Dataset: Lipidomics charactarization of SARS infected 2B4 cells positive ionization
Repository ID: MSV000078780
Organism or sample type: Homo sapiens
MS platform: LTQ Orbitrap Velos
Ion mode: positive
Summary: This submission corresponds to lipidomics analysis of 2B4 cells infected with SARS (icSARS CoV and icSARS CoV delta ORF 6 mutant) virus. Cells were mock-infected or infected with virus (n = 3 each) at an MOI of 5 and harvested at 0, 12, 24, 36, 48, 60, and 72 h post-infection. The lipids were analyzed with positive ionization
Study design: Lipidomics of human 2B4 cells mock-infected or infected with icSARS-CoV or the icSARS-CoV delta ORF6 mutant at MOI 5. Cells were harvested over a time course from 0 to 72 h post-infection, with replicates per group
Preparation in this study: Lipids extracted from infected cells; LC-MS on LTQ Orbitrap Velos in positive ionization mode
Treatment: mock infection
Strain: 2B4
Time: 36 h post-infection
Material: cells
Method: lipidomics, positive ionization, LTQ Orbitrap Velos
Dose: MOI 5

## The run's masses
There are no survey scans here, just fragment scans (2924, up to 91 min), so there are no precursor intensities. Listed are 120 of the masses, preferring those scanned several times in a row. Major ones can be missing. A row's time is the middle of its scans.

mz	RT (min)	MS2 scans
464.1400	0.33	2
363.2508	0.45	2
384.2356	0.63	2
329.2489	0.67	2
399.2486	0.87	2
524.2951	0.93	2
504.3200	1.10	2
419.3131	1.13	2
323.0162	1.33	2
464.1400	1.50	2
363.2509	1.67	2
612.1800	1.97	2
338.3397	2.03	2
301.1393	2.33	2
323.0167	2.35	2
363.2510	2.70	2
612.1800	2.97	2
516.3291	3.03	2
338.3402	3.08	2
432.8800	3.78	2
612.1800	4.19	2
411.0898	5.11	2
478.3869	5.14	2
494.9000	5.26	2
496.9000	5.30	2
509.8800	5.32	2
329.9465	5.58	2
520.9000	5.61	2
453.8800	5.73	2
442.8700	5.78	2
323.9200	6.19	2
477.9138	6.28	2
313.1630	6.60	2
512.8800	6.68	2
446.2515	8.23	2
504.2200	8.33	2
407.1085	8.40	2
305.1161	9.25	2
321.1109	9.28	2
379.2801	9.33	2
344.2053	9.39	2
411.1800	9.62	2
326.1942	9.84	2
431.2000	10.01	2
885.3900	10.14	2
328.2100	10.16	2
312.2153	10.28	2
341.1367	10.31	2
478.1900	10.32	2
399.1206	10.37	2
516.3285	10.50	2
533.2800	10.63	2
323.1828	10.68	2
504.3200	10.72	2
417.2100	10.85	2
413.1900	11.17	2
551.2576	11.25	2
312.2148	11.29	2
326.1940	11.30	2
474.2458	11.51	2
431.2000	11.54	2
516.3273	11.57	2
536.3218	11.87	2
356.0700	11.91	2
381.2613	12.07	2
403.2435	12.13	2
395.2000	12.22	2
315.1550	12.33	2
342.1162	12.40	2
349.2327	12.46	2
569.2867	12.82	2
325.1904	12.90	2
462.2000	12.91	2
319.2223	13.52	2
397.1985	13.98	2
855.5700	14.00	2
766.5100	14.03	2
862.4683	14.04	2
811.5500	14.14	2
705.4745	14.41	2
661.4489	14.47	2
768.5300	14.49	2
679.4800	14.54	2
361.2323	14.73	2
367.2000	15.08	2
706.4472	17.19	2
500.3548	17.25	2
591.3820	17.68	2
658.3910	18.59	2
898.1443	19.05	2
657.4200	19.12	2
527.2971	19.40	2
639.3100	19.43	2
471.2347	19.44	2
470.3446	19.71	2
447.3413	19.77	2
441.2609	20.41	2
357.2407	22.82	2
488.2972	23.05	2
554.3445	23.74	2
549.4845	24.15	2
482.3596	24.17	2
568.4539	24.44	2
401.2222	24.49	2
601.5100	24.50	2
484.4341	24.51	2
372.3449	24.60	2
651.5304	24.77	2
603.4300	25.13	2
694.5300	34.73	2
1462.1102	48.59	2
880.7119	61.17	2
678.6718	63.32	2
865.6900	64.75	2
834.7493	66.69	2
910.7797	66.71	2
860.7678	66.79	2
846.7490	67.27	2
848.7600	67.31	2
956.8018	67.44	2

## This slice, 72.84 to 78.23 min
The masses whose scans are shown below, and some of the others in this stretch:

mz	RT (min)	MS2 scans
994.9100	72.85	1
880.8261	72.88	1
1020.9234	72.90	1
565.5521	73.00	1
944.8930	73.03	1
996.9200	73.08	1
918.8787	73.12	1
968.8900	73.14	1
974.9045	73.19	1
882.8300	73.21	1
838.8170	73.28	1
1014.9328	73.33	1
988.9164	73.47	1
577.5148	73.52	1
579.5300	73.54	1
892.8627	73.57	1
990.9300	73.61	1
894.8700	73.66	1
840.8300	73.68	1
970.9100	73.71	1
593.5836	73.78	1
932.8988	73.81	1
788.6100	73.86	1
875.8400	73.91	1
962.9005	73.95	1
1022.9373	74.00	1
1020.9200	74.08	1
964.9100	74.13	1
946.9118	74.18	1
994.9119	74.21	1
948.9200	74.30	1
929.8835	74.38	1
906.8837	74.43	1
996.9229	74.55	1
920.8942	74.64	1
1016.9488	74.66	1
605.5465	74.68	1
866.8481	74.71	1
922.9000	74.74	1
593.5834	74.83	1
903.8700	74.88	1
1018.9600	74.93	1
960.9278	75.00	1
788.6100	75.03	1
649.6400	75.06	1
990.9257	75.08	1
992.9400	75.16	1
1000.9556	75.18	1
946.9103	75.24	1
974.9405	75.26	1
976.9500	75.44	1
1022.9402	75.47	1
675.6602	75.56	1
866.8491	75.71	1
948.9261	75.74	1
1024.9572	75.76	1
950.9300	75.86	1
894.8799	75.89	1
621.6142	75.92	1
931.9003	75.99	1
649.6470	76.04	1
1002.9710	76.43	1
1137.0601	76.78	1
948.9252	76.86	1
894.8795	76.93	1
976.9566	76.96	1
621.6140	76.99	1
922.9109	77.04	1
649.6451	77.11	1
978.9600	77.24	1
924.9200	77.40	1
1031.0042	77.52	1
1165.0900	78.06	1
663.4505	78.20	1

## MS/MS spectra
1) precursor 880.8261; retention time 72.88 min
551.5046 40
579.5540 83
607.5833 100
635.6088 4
Ion formula C55H110NO6+; adduct and structure open. Confidence 0.92. Likely class: Glycerolipids.

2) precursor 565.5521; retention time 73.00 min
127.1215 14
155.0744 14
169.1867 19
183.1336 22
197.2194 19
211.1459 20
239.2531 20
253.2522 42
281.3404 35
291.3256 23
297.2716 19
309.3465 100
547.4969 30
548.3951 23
Small ions: 127.1215 C7H15N2+. Formula: undetermined. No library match.

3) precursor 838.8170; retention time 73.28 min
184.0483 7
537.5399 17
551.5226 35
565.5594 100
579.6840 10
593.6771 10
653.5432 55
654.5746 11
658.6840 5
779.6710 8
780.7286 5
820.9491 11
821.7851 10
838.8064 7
Ion formula probably C53H108NO5+.

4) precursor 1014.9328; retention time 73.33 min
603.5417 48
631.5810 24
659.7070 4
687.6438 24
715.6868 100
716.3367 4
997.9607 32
Ion formula probably C65H124NO6+. This scan alone may not settle the call.

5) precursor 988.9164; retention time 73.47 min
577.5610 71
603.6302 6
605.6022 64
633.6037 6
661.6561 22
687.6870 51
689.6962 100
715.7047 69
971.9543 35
Ion formula probably C63H122NO6+.

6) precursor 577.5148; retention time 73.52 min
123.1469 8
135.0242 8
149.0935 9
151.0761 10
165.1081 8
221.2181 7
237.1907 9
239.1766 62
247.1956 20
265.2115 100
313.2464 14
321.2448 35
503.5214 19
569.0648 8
Ion formula C37H69O4+; adduct and structure open. This scan alone may not settle the call.

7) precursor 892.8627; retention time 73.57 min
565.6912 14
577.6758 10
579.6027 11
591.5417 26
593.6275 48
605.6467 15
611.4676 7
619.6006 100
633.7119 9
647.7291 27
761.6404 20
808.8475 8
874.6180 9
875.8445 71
Ion formula probably C57H114NO5+.

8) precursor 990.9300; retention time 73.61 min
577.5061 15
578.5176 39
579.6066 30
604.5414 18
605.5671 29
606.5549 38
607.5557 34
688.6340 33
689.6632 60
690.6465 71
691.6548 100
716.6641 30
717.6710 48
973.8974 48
Ion formula probably C63H124NO6+. Confidence 0.58.
Peak assignments: 577.5061: C36H67NO4+•; 579.6066: C39H79O2+; 604.5414: C39H72O4+•; 688.6340: C45H84O4+•; 691.6548: C45H87O4+; 716.6641: C47H88O4+•; 717.6710: C47H89O4+

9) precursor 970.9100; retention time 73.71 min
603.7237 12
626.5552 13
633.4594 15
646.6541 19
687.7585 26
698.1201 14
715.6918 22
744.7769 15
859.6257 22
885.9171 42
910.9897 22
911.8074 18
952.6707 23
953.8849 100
Ion formula probably C63H120NO5+. Confidence 0.60.
Peak assignments: 715.6918: C48H91O3+; 953.8849: C63H117O5+ loss of NH3

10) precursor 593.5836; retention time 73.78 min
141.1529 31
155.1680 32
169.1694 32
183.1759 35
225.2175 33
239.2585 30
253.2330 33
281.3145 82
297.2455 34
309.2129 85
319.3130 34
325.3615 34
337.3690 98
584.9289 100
Ion formula probably C39H77O3+. This scan alone may not settle the call. Some main peaks are unassigned, so the spectrum may be mixed.

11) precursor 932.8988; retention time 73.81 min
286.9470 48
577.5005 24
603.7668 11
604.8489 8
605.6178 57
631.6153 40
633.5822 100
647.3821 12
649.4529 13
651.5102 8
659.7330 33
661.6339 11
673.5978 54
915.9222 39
Ion formula probably C60H118NO5+. This scan alone may not settle the call.

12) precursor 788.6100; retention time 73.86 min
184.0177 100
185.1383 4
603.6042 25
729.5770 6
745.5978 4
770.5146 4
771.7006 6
Ion formula probably C44H87NO8P+. This scan alone may not settle the call. Some main peaks are unassigned, so the spectrum may be mixed.

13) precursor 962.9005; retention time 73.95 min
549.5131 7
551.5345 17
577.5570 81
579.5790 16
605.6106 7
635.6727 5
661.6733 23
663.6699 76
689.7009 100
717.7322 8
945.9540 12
Ion formula probably C61H120NO6+. This scan alone may not settle the call.

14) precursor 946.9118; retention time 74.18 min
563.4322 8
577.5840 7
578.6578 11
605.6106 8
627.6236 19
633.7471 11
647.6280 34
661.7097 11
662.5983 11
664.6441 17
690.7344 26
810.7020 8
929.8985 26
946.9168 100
Ion formula probably C61H120NO5+.

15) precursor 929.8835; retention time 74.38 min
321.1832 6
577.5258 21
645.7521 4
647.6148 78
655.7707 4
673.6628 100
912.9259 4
Ion formula probably C61H117O5+. This scan alone may not settle the call. Some main peaks are unassigned, so the spectrum may be mixed.

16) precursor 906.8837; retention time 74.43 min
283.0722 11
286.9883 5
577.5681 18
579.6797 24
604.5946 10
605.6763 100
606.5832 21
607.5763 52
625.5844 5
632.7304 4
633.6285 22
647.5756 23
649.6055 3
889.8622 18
Ion formula probably C58H116NO5+. This scan alone may not settle the call.

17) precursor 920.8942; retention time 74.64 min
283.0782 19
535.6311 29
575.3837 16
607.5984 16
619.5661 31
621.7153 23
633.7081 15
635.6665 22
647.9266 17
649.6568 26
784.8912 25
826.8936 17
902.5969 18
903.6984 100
Ion formula probably C59H118NO5+. This scan alone may not settle the call.

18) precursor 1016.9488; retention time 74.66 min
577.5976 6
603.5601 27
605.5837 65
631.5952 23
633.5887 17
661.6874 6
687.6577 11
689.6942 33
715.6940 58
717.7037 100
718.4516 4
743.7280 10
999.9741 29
Ion formula probably C65H126NO6+.
Peak assignments: 605.5837: C40H77O3+; 631.5952: C42H79O3+; 687.6577: C46H87O3+; 715.6940: C48H91O3+; 717.7037: C48H93O3+; 743.7280: C50H95O3+

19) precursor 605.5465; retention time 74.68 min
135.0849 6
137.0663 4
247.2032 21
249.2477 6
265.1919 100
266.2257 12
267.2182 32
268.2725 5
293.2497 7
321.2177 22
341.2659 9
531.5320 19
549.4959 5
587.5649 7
Ion formula probably C39H73O4+.

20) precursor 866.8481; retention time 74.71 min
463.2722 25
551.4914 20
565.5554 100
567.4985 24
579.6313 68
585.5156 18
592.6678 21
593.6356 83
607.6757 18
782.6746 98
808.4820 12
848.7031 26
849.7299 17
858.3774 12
Ion formula probably C55H112NO5+.

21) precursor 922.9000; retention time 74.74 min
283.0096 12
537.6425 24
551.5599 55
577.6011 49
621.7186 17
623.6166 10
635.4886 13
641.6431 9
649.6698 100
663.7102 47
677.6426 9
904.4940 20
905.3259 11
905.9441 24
Ion formula probably C59H118NO5+. The selected precursor is its M+2 isotope peak.

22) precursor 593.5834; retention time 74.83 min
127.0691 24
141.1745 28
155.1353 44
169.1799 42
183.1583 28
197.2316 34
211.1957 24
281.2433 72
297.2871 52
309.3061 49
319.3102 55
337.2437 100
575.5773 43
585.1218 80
Ion formula probably C39H77O3+. This scan alone may not settle the call. Some main peaks are unassigned, so the spectrum may be mixed.

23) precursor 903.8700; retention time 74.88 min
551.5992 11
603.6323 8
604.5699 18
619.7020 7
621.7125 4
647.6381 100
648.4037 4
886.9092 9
Ion formula probably C59H115O5+.

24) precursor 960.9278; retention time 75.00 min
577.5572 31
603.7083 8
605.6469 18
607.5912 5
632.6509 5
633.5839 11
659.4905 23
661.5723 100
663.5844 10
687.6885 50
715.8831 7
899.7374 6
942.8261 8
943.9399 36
Ion formula probably C62H122NO5+. This scan alone may not settle the call. Some main peaks are unassigned, so the spectrum may be mixed.

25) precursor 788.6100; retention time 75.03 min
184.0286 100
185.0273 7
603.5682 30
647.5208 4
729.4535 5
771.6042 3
Ion formula probably C44H87NO8P+. This scan alone may not settle the call. Confidence 0.70.
Peak assignments: 603.5682: C40H75O3+ loss of C4H12NO5P

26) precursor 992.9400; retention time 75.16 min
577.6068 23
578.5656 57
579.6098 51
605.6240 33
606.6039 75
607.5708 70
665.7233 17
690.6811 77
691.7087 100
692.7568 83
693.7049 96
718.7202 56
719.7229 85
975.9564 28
Ion formula probably C63H124NO6+. The selected precursor is its M+2 isotope peak.

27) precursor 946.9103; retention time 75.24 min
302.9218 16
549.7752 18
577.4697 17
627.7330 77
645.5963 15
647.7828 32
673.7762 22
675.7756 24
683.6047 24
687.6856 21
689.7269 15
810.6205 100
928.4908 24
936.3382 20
Ion formula probably C61H120NO5+.

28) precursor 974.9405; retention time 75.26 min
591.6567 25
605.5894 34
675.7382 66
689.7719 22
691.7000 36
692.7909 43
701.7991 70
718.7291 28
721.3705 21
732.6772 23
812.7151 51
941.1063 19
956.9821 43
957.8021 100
Ion formula probably C63H124NO5+.

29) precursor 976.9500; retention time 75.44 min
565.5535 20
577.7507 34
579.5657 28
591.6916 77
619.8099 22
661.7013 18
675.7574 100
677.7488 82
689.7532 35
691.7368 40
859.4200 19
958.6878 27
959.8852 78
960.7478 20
Ion formula probably C63H124NO5+. The selected precursor is its M+2 isotope peak.

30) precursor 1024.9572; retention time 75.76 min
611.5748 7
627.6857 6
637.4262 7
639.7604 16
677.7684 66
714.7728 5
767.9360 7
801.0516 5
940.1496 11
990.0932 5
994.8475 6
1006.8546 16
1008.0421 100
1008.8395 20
Ion formula probably C67H126NO5+. This scan alone may not settle the call. Some main peaks are unassigned, so the spectrum may be mixed.

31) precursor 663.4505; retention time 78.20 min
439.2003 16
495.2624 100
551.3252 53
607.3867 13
Putatively Tris(2,4-di-tert-butylphenyl)phosphate (C42H63O4P, [M+H]+): CC(C)(C)c1ccc(OP(=O)(Oc2ccc(C(C)(C)C)cc2C(C)(C)C)Oc2ccc(C(C)(C)C)cc2C(C)(C)C)c(C(C)(C)C)c1.
Peak assignments: 439.2003: C26H32O4P+; 495.2624: C30H40O4P+ loss of C12H24; 551.3252: C34H48O4P+ loss of C8H16; 607.3867: C38H56O4P+ loss of C4H8

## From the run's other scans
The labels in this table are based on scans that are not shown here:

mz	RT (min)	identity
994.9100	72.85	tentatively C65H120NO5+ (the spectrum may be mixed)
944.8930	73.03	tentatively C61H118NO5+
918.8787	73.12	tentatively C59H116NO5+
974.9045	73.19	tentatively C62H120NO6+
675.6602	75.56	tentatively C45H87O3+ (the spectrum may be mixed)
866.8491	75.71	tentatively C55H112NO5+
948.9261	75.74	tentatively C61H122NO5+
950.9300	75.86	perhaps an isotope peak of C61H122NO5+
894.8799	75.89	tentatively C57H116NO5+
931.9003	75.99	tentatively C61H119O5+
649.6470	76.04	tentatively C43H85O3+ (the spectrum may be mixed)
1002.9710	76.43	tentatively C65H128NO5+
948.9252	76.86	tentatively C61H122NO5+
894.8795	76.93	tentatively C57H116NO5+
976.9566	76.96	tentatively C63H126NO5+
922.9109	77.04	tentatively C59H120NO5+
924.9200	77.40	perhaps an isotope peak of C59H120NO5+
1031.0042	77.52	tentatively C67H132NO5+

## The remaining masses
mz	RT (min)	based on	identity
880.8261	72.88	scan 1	C55H110NO6+
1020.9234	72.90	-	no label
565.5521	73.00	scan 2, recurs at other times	no label (perhaps background, or a peak's tail)
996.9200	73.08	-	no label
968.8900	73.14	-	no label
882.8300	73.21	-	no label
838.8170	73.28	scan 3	tentatively C53H108NO5+
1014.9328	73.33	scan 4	tentatively C65H124NO6+
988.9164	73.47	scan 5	tentatively C63H122NO6+
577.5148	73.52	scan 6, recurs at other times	probably C37H69O4+ (perhaps background, or a peak's tail)
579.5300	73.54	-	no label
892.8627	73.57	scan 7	tentatively C57H114NO5+
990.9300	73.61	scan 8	tentatively C63H124NO6+
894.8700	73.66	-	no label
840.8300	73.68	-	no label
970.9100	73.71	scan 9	tentatively C63H120NO5+
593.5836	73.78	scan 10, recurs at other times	tentatively C39H77O3+ (the spectrum may be mixed) (perhaps background, or a peak's tail)
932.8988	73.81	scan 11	tentatively C60H118NO5+
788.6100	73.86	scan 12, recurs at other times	tentatively C44H87NO8P+ (the spectrum may be mixed) (perhaps background, or a peak's tail)
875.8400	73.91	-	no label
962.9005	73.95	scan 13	tentatively C61H120NO6+
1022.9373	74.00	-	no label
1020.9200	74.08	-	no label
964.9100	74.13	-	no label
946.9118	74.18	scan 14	tentatively C61H120NO5+
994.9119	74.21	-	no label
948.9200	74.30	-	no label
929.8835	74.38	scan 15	tentatively C61H117O5+ (the spectrum may be mixed)
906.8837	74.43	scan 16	tentatively C58H116NO5+
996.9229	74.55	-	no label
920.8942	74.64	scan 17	tentatively C59H118NO5+
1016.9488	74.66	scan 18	tentatively C65H126NO6+
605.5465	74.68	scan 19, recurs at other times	tentatively C39H73O4+ (perhaps background, or a peak's tail)
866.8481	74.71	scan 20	tentatively C55H112NO5+
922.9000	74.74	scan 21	perhaps an isotope peak of C59H118NO5+
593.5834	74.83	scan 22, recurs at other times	tentatively C39H77O3+ (the spectrum may be mixed) (perhaps background, or a peak's tail)
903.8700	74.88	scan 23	tentatively C59H115O5+
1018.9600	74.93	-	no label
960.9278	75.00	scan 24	tentatively C62H122NO5+ (the spectrum may be mixed)
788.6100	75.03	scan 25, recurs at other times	tentatively C44H87NO8P+ (perhaps background, or a peak's tail)
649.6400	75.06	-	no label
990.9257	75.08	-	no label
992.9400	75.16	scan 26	perhaps an isotope peak of C63H124NO6+
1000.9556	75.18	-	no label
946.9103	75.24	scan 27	tentatively C61H120NO5+
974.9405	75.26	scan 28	tentatively C63H124NO5+
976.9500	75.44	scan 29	perhaps an isotope peak of C63H124NO5+
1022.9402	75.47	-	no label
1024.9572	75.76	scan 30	tentatively C67H126NO5+ (the spectrum may be mixed)
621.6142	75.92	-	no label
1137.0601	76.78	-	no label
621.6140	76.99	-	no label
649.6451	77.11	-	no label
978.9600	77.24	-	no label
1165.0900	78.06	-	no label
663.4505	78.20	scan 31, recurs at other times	putatively Tris(2,4-di-tert-butylphenyl)phosphate, C42H63O4P [M+H]+, usually a lab contaminant (perhaps background, or a peak's tail)